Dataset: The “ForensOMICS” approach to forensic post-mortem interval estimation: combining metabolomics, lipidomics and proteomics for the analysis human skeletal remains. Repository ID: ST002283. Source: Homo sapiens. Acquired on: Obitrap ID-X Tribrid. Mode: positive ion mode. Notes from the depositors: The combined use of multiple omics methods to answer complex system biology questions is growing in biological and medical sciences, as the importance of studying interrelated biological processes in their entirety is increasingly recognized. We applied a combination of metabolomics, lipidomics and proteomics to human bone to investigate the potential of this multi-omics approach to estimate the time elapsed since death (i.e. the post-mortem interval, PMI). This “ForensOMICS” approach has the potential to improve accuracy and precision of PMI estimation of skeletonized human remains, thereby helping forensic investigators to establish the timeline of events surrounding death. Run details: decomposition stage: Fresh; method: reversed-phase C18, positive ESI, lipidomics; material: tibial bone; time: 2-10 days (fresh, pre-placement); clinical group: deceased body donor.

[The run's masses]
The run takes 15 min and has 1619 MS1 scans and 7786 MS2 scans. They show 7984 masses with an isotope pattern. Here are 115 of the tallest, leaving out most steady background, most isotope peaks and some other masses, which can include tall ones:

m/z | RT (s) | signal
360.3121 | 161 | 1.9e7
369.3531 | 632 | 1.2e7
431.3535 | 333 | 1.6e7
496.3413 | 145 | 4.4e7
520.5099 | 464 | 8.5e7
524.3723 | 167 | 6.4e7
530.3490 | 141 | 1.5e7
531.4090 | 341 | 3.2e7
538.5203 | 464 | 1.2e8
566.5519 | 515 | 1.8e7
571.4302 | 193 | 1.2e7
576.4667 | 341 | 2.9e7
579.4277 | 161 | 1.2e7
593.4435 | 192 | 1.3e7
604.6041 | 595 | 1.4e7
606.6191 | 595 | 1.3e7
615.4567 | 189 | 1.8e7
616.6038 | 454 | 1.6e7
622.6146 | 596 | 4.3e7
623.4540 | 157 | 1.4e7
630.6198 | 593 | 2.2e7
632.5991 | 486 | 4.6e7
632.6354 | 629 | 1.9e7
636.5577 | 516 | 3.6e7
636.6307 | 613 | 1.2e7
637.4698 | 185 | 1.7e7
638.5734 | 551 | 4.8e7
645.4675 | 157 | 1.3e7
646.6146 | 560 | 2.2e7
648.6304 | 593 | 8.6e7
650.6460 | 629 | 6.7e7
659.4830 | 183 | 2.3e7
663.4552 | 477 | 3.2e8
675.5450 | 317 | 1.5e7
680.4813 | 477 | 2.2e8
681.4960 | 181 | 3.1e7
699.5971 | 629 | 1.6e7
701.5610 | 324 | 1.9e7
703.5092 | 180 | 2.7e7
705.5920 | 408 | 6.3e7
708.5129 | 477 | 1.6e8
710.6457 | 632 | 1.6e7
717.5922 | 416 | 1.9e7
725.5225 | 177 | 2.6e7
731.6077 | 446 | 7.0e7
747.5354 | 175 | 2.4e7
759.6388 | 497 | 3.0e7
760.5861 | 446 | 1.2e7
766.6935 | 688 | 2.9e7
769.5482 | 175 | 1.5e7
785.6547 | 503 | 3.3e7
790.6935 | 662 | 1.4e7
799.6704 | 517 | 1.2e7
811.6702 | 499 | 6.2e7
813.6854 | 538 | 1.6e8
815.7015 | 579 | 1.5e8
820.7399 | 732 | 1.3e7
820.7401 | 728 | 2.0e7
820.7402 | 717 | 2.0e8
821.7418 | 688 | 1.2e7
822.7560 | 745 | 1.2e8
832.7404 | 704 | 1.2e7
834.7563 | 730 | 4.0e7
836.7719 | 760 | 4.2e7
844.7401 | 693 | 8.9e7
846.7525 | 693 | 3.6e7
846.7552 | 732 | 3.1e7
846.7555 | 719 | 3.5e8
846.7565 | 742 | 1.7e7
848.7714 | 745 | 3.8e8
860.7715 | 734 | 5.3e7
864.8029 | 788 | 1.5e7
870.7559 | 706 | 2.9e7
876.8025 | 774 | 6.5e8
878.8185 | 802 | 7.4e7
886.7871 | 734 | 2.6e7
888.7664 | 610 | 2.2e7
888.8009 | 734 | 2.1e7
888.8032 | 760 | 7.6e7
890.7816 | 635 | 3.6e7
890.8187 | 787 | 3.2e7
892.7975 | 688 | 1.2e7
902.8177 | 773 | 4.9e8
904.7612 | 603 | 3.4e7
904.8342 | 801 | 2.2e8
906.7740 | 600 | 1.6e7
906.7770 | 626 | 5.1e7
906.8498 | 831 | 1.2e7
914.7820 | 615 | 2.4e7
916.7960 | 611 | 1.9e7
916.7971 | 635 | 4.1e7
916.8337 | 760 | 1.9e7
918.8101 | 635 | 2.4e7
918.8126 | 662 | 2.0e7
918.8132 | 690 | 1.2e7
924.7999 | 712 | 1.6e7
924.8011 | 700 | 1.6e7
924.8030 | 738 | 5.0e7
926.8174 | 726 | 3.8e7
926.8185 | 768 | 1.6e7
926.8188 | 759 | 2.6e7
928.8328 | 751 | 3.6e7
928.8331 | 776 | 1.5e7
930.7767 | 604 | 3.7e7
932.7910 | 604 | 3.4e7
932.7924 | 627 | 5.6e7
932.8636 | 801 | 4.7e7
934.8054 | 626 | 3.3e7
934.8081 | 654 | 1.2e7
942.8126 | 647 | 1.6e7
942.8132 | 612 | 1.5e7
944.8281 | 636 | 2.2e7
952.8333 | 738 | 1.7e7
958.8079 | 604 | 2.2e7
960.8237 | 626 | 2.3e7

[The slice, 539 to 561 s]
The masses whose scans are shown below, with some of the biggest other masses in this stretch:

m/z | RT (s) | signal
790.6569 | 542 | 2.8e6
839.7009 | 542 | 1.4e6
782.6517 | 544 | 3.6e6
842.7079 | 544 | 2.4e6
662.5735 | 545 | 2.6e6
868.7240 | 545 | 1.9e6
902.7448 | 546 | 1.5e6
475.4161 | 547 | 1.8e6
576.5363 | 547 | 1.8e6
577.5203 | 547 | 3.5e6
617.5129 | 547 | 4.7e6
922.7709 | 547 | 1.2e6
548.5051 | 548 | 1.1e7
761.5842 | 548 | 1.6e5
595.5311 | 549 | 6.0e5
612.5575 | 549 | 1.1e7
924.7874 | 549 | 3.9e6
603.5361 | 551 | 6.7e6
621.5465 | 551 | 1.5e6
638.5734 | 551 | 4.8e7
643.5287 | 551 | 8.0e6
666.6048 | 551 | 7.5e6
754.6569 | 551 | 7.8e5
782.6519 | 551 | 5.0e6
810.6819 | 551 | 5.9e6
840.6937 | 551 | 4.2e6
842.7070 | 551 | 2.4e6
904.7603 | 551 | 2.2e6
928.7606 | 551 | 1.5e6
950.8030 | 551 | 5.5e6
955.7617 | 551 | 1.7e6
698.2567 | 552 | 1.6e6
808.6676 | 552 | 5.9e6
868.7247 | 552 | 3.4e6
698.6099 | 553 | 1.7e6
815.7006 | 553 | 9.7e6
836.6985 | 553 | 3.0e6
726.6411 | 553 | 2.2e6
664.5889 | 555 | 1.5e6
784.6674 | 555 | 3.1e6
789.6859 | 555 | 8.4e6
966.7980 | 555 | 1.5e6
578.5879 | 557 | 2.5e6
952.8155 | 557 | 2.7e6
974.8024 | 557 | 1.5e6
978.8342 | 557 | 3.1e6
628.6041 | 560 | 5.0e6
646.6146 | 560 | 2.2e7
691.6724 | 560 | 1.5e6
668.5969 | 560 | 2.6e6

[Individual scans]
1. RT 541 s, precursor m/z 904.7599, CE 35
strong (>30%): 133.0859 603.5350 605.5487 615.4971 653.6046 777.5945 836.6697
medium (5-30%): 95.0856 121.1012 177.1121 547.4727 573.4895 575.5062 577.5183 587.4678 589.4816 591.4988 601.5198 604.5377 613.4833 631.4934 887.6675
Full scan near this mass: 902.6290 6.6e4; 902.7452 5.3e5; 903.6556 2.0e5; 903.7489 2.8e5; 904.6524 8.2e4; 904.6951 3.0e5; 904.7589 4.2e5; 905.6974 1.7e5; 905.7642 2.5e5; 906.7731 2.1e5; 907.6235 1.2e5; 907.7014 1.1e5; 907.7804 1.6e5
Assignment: Ion formula probably C55H102NO8+. This scan alone may not settle the call. (p = 0.88).
Peaks: 95.0856 C7H11+ | 121.1012 C9H13+ | 547.4727 C35H63O4+ | 573.4895 C37H65O4+ | 577.5183 C37H69O4+ | 587.4678 C37H63O5+ | 589.4816 C37H65O5+ | 591.4988 C37H67O5+ | 601.5198 C39H69O4+ | 603.5350 C39H71O4+ | 605.5487 C39H73O4+ | 615.4971 C39H67O5+ | 631.4934 C39H67O6+

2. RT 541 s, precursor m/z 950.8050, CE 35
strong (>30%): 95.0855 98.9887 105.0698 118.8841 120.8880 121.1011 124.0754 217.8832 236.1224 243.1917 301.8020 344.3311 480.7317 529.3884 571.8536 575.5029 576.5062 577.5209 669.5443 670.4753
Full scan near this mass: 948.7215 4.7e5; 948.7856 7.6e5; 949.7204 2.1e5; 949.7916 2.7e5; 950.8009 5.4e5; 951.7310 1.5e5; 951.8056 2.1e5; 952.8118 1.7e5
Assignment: Ion formula probably C57H108NO9+. This scan alone may not settle the call. Some main peaks are unassigned, so the spectrum may be mixed.

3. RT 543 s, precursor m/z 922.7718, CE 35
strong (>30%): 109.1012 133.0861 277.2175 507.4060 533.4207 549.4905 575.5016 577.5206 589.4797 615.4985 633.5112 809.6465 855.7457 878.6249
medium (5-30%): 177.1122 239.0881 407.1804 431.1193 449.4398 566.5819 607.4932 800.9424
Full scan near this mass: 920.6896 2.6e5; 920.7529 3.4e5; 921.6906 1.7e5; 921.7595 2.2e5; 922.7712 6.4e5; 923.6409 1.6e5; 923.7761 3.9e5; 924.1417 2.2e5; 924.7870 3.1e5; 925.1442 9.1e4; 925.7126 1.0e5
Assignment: Ion C55H104NO9+, likely [M+NH4]+ of C55H100O9; structure open. This scan alone may not settle the call. (p = 0.76).
Peaks: 109.1012 C8H13+ | 507.4060 C31H55O5+ | 533.4207 C33H57O5+ | 575.5016 C37H67O4+ | 577.5206 C37H69O4+ | 607.4932 C37H67O6+ | 633.5112 C39H69O6+

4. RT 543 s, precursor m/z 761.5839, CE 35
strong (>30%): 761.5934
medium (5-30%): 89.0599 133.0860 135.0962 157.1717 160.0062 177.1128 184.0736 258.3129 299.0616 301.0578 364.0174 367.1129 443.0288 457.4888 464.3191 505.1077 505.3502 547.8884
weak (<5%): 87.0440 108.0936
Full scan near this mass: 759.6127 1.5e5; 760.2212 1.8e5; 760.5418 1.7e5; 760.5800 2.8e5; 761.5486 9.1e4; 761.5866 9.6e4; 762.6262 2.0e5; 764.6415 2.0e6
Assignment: Small ions: 89.0599 C4H9O2+, 87.0440 C4H7O2+. Often a marker: 89.0599 (polyethylene glycol unit); isomers are possible.

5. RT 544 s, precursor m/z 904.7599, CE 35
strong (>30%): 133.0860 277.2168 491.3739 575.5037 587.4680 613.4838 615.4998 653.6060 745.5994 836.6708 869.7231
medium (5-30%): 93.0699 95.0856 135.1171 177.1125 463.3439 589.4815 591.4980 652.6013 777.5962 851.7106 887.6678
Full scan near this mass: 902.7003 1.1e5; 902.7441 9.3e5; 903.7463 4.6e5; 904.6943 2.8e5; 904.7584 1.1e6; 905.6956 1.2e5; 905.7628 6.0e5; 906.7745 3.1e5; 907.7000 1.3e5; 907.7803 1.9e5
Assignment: Ion formula probably C55H102NO8+.
Peaks: 93.0699 C7H9+ | 95.0856 C7H11+ | 135.1171 C10H15+ | 277.2168 C18H29O2+ | 463.3439 C31H45NO2+• | 491.3739 C30H51O5+ | 575.5037 C37H67O4+ | 587.4680 C37H63O5+ | 589.4815 C37H65O5+ | 591.4980 C37H67O5+ | 615.4998 C39H67O5+ | 652.6013 C44H78NO2+ | 653.6060 C41H81O5+ | 745.5994 C46H81O7+ | 851.7106 C55H95O6+ loss of 2 H2O + NH3 | 869.7231 C55H97O7+ loss of H2O + NH3

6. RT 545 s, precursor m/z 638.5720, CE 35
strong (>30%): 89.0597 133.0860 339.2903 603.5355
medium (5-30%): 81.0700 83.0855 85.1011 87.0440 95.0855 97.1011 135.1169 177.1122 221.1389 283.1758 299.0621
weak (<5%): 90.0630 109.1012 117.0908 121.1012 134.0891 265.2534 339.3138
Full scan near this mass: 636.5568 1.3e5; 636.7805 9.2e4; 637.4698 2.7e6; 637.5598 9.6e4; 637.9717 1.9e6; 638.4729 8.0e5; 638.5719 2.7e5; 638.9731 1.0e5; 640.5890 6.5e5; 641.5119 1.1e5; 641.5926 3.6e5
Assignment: Ion C39H76NO5+, likely [M+NH4]+ of C39H72O5; structure open. (p = 0.98). Likely class: Glycerolipids.
Peaks: 81.0700 C6H9+ | 83.0855 C6H11+ | 85.1011 C6H13+ | 87.0440 C4H7O2+ | 95.0855 C7H11+ | 97.1011 C7H13+ | 109.1012 C8H13+ | 117.0908 C6H13O2+ | 135.1169 C10H15+ | 265.2534 C18H33O+ | 339.2903 C21H39O3+ | 603.5355 C39H71O4+ loss of H2O + NH3

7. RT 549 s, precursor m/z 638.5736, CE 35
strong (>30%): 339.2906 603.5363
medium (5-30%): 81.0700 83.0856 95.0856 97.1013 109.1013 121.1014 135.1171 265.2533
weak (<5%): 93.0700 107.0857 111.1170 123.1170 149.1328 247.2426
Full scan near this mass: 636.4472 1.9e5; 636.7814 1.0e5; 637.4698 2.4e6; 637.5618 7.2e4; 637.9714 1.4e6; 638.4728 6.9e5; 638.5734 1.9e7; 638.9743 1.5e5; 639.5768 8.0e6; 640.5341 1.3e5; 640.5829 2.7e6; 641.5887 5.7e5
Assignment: [M+NH4]+ of DG 18:1_18:1, C39H72O5 (rule-based lipid annotation). Double-bond positions are not determined.
Peaks: 81.0700 C6H9+ | 83.0856 C6H11+ | 95.0856 C7H11+ | 97.1013 C7H13+ | 109.1013 C8H13+ | 121.1014 C9H13+ | 135.1171 C10H15+ | 265.2533 C18H33O+ | 339.2906 C21H39O3+ | 603.5363 C39H71O4+ loss of H2O + NH3

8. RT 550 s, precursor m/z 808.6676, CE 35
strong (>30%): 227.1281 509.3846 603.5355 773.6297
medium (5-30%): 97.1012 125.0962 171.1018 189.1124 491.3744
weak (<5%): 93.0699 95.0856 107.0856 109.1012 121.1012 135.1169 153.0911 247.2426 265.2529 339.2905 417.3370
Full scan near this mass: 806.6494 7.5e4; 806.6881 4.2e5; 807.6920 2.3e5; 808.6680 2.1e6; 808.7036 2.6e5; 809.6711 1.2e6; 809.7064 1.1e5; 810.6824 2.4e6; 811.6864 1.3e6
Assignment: Ion formula probably C48H90NO8+.
Peaks: 95.0856 C7H11+ | 97.1012 C7H13+ | 107.0856 C8H11+ | 125.0962 C8H13O+ | 171.1018 C9H15O3+ | 189.1124 C9H17O4+ | 227.1281 C12H19O4+ | 491.3744 C30H51O5+ | 509.3846 C30H53O6+ | 603.5355 C39H71O4+ | 773.6297 C48H85O7+ loss of H2O + NH3

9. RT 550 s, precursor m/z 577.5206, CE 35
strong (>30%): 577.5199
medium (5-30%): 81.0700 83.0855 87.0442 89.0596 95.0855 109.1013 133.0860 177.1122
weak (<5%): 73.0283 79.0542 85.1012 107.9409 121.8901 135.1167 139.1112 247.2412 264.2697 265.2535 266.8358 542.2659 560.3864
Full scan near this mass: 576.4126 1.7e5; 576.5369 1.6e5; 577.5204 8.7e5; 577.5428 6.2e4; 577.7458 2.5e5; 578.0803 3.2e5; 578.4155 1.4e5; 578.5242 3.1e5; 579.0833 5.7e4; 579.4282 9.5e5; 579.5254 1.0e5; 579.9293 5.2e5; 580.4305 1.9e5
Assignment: Elutes with scan 2, whose fragments include this mass, so it may be a piece formed before the scan. From this scan alone: Ion C37H69O4+, likely [M+H-H2O]+ of C37H70O5; structure open. (p = 0.71).
Peaks: 73.0283 C3H5O2+ | 79.0542 C6H7+ | 81.0700 C6H9+ | 83.0855 C6H11+ | 85.1012 C6H13+ | 87.0442 C4H7O2+ | 95.0855 C7H11+ | 109.1013 C8H13+ | 135.1167 C10H15+ | 139.1112 C9H15O+ | 247.2412 C18H31+ | 265.2535 C18H33O+ | 577.5199 C37H69O4+ precursor

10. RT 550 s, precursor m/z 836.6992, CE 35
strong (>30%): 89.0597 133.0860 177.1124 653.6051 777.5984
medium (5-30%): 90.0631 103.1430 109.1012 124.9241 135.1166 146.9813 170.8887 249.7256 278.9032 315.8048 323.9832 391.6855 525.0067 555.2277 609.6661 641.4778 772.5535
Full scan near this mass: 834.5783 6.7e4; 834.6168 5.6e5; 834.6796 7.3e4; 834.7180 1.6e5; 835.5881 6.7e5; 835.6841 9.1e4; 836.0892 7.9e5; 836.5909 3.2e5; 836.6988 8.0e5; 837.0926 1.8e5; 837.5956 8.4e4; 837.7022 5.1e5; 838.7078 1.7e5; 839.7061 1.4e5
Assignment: Ion formula probably C50H94NO8+. This scan alone may not settle the call. The spectrum may be mixed.

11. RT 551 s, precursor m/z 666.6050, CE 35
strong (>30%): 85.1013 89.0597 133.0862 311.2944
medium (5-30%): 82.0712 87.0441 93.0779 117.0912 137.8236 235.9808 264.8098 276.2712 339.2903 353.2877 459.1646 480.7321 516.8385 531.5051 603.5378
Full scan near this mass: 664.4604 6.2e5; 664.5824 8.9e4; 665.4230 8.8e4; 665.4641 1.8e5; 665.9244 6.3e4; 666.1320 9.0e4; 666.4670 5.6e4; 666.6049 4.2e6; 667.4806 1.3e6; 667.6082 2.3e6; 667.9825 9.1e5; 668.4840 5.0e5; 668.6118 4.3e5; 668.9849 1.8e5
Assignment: Ion formula probably C41H80NO5+.
Peaks: 85.1013 C6H13+ | 87.0441 C4H7O2+ | 117.0912 C6H13O2+ | 311.2944 C20H39O2+ | 339.2903 C21H39O3+

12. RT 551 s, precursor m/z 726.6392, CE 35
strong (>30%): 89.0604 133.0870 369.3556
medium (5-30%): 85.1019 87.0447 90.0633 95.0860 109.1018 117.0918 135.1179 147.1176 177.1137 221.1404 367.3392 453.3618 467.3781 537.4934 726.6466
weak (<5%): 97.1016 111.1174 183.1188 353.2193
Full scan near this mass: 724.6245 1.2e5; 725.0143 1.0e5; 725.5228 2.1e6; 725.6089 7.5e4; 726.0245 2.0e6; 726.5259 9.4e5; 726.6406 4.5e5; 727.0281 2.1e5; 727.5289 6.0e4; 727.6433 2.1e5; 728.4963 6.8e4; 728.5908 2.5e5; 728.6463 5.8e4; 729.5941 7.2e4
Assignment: Small ions: 109.1018 C8H13+, 95.0860 C7H11+, 89.0604 C4H9O2+, 87.0447 C4H7O2+. Often a marker: 89.0604 (polyethylene glycol unit); isomers are possible. The spectrum may be mixed.

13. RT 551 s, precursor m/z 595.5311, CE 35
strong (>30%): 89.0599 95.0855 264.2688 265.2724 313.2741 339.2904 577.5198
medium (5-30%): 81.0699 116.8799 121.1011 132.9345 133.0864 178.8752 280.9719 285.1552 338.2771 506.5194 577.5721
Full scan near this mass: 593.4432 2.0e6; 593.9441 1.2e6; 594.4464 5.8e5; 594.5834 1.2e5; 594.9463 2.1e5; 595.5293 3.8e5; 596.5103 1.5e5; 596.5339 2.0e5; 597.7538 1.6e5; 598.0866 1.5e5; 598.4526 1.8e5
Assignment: Comes out with scan 9, and together they fit one molecule, C37H70O5, as [M+H-H2O]+ there and [M+H]+ here. That would make the ion C37H71O5+.
Peaks: 81.0699 C6H9+ | 95.0855 C7H11+ | 121.1011 C9H13+ | 313.2741 C19H37O3+ | 339.2904 C21H39O3+ | 577.5198 C37H69O4+ loss of H2O

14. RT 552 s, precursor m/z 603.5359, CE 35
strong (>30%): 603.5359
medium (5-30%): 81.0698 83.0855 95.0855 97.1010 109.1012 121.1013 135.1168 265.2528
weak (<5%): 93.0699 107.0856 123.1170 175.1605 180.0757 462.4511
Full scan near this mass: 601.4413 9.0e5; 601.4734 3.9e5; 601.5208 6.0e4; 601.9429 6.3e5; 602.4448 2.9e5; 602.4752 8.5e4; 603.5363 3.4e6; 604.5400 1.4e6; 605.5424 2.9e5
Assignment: Comes out with scan 7, and the two masses fit one molecule, C39H72O5, as [M+NH4]+ there and [M+H-H2O]+ here. That would make the ion C39H71O4+.
Peaks: 81.0698 C6H9+ | 83.0855 C6H11+ | 93.0699 C7H9+ | 95.0855 C7H11+ | 97.1010 C7H13+ | 107.0856 C8H11+ | 109.1012 C8H13+ | 121.1013 C9H13+ | 123.1170 C9H15+ | 135.1168 C10H15+ | 265.2528 C18H33O+ | 603.5359 C39H71O4+ precursor

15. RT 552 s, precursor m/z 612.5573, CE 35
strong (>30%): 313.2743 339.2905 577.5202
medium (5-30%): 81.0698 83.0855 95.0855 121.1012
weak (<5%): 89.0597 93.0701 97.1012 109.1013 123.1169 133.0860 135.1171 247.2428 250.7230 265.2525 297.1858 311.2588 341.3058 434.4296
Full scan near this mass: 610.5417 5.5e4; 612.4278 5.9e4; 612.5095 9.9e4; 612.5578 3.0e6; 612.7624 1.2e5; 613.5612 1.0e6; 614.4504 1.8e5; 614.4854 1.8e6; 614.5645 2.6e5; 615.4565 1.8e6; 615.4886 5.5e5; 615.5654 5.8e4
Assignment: Comes out with scan 9, and together they fit one molecule, C37H70O5, as [M+H-H2O]+ there and [M+NH4]+ here. DG 16:0_18:1, C37H70O5, [M+NH4]+; diacylglycerol by its class-specific fragments.
Peaks: 81.0698 C6H9+ | 83.0855 C6H11+ | 95.0855 C7H11+ | 97.1012 C7H13+ | 109.1013 C8H13+ | 121.1012 C9H13+ | 135.1171 C10H15+ | 313.2743 C19H37O3+ | 339.2905 C21H39O3+ | 577.5202 C37H69O4+ loss of H2O + NH3

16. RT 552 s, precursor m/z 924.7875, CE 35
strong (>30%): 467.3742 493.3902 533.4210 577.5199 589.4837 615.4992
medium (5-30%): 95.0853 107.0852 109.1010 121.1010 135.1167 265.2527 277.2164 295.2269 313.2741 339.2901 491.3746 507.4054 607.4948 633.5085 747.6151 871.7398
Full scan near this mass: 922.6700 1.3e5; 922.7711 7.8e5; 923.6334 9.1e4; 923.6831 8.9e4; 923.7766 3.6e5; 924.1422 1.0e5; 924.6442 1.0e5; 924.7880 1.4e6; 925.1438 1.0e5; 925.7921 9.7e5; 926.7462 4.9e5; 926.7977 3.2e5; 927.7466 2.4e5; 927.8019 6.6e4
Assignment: Ion formula probably C55H106NO9+.
Peaks: 95.0853 C7H11+ | 107.0852 C8H11+ | 109.1010 C8H13+ | 121.1010 C9H13+ | 135.1167 C10H15+ | 265.2527 C18H33O+ | 277.2164 C18H29O2+ | 295.2269 C18H31O3+ | 313.2741 C19H37O3+ | 339.2901 C21H39O3+ | 467.3742 C28H51O5+ | 491.3746 C30H51O5+ | 493.3902 C30H53O5+ | 507.4054 C31H55O5+ | 577.5199 C37H69O4+ | 607.4948 C37H67O6+ | 871.7398 C55H99O7+ loss of 2 H2O + NH3

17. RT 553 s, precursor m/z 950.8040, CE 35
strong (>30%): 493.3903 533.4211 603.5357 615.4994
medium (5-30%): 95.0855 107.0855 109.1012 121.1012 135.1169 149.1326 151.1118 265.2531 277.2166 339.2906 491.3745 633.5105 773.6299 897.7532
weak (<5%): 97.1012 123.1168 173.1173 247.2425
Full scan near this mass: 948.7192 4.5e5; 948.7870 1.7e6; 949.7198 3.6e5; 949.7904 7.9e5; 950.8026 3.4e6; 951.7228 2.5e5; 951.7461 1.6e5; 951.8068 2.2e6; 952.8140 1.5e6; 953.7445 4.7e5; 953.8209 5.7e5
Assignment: Ion formula probably C57H108NO9+.
Peaks: 95.0855 C7H11+ | 107.0855 C8H11+ | 109.1012 C8H13+ | 121.1012 C9H13+ | 135.1169 C10H15+ | 149.1326 C11H17+ | 151.1118 C10H15O+ | 247.2425 C18H31+ | 265.2531 C18H33O+ | 277.2166 C18H29O2+ | 339.2906 C21H39O3+ | 491.3745 C30H51O5+ | 493.3903 C30H53O5+ | 533.4211 C33H57O5+ | 603.5357 C39H71O4+ | 633.5105 C39H69O6+ | 897.7532 C57H101O7+ loss of 2 H2O + NH3

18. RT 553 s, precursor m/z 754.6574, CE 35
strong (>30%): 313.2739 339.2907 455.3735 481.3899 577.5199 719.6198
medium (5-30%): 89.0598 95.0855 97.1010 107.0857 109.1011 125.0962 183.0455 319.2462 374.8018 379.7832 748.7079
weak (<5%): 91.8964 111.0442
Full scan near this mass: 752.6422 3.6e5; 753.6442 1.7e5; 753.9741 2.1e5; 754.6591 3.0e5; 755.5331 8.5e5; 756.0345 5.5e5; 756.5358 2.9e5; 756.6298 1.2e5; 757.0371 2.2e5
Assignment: Ion formula probably C45H88NO7+.
Peaks: 95.0855 C7H11+ | 97.1010 C7H13+ | 107.0857 C8H11+ | 109.1011 C8H13+ | 111.0442 C6H7O2+ | 125.0962 C8H13O+ | 313.2739 C19H37O3+ | 339.2907 C21H39O3+ | 455.3735 C27H51O5+ | 481.3899 C29H53O5+ | 577.5199 C37H69O4+ | 719.6198 C45H83O6+ loss of H2O + NH3

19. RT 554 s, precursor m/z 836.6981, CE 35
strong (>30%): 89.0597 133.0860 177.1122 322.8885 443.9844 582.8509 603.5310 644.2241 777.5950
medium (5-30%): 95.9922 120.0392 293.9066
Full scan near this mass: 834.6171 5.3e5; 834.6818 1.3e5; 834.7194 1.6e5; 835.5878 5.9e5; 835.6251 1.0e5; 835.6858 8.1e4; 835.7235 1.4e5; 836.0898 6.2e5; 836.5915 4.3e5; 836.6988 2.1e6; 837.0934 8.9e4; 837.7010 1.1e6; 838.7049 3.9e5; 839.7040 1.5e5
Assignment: Ion formula probably C50H94NO8+. This scan alone may not settle the call.

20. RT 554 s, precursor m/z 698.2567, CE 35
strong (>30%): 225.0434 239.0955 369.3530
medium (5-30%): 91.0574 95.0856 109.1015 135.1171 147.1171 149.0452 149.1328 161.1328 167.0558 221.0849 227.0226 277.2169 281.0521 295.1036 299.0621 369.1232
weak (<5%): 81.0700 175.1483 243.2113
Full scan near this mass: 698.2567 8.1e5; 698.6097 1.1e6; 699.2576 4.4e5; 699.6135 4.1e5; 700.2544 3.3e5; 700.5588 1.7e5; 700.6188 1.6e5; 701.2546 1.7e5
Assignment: Small ions: 161.1328 C12H17+, 149.1328 C11H17+, 147.1171 C11H15+, 135.1171 C10H15+, 109.1015 C8H13+, 95.0856 C7H11+. The spectrum may be mixed.

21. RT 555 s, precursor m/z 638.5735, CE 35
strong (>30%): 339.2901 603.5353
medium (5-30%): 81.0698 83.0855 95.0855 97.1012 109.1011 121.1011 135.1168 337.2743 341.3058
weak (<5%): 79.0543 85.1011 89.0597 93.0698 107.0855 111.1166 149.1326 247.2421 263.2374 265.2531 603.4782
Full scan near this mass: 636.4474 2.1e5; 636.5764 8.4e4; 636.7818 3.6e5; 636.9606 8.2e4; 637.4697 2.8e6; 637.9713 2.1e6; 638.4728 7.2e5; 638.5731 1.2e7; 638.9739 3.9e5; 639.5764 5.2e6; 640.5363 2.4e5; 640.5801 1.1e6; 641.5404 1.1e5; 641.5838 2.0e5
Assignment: DG 18:1_18:1, C39H72O5, [M+NH4]+; diacylglycerol by its class-specific fragments. Chain lengths come from the fragments; sn-positions and double-bond positions are open.
Peaks: 81.0698 C6H9+ | 83.0855 C6H11+ | 95.0855 C7H11+ | 97.1012 C7H13+ | 109.1011 C8H13+ | 121.1011 C9H13+ | 135.1168 C10H15+ | 337.2743 C21H37O3+ | 339.2901 C21H39O3+ | 341.3058 C21H41O3+ | 603.5353 C39H71O4+ loss of H2O + NH3

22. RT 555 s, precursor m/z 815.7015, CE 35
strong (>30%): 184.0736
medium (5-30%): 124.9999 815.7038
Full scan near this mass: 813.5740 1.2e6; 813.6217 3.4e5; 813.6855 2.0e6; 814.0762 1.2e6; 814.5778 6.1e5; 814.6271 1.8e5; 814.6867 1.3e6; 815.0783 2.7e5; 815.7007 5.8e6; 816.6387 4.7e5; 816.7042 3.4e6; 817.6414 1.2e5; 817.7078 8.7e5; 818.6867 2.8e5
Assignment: Ion C47H96N2O6P+, likely [M+H]+ of C47H95N2O6P; structure open. (p = 0.90). Likely class: Sphingolipids.
Peaks: 124.9999 C2H6O4P+ | 184.0736 C5H15NO4P+ | 815.7038 C47H96N2O6P+ precursor

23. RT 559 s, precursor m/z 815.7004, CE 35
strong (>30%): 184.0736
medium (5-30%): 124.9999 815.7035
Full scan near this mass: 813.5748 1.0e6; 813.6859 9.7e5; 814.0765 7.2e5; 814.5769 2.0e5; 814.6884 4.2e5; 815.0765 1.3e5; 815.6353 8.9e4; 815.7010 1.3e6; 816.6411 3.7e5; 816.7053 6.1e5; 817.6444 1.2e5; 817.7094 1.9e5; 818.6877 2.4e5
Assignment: Lipid: SM 42:1;O2 (C47H95N2O6P, [M+H]+).
Peaks: 124.9999 C2H6O4P+ | 184.0736 C5H15NO4P+ | 815.7035 C47H96N2O6P+ precursor

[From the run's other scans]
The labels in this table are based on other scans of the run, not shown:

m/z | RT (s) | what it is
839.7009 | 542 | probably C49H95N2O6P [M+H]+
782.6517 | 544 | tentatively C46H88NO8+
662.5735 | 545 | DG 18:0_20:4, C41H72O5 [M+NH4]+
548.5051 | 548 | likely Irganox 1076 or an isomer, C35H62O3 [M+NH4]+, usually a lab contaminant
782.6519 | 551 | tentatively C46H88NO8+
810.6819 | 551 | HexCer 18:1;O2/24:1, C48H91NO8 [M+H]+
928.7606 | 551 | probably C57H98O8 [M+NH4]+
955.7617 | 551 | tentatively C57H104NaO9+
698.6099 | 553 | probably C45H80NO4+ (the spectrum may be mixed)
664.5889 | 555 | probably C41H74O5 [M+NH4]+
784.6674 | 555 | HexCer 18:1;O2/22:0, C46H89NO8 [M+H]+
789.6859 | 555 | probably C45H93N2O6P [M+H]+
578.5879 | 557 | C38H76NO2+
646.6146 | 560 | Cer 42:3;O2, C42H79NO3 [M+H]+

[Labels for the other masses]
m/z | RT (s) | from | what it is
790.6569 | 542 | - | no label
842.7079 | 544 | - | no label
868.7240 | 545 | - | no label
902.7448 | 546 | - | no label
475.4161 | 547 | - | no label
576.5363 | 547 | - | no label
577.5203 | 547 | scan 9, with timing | probably [M+H-H2O]+ of the molecule that gives 612.5575 (DG 16:0_18:1)
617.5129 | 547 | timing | probably [M+Na]+ of the molecule that gives 612.5575 (DG 16:0_18:1)
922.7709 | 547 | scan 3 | probably C55H100O9 [M+NH4]+
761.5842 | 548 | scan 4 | no label
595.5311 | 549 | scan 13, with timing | probably [M+H]+ of the molecule that gives 612.5575 (DG 16:0_18:1)
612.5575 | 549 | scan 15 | DG 16:0_18:1, C37H70O5 [M+NH4]+
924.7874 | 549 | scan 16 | tentatively C55H106NO9+
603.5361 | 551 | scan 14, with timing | probably [M+H-H2O]+ of the molecule that gives 638.5734 (DG 18:1_18:1)
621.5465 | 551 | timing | probably [M+H]+ of the molecule that gives 638.5734 (DG 18:1_18:1)
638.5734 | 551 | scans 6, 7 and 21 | DG 18:1_18:1, C39H72O5 [M+NH4]+
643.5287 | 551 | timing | probably [M+Na]+ of the molecule that gives 638.5734 (DG 18:1_18:1)
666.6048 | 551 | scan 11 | tentatively C41H80NO5+
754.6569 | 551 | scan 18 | tentatively C45H88NO7+
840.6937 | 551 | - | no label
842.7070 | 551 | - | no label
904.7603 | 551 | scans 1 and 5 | tentatively C55H102NO8+
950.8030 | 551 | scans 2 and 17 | tentatively C57H108NO9+ (the spectrum may be mixed)
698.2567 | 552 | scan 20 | no label
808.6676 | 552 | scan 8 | tentatively C48H90NO8+
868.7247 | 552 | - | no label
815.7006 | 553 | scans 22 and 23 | SM 42:1;O2, C47H95N2O6P [M+H]+
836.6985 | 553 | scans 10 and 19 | tentatively C50H94NO8+ (the spectrum may be mixed)
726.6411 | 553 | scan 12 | no label
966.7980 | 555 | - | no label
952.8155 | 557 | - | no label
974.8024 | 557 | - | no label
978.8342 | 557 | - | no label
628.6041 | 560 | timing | probably [M+H-H2O]+ of the molecule that gives 646.6146 (Cer 42:3;O2)
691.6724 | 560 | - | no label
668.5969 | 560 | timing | probably [M+Na]+ of the molecule that gives 646.6146 (Cer 42:3;O2)

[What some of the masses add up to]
- At 549 s, 4 masses probably come from one molecule, DG 16:0_18:1 (C37H70O5): 612.5575 [M+NH4]+, 595.5311 [M+H]+, 617.5129 [M+Na]+ and 577.5203 [M+H-H2O]+.
- At 551 s, 4 masses probably come from one molecule, DG 18:1_18:1 (C39H72O5): 638.5734 [M+NH4]+, 621.5465 [M+H]+, 643.5287 [M+Na]+ and 603.5361 [M+H-H2O]+.
- At 560 s, 3 masses probably come from one molecule, Cer 42:3;O2 (C42H79NO3): 646.6146 [M+H]+, 668.5969 [M+Na]+ and 628.6041 [M+H-H2O]+.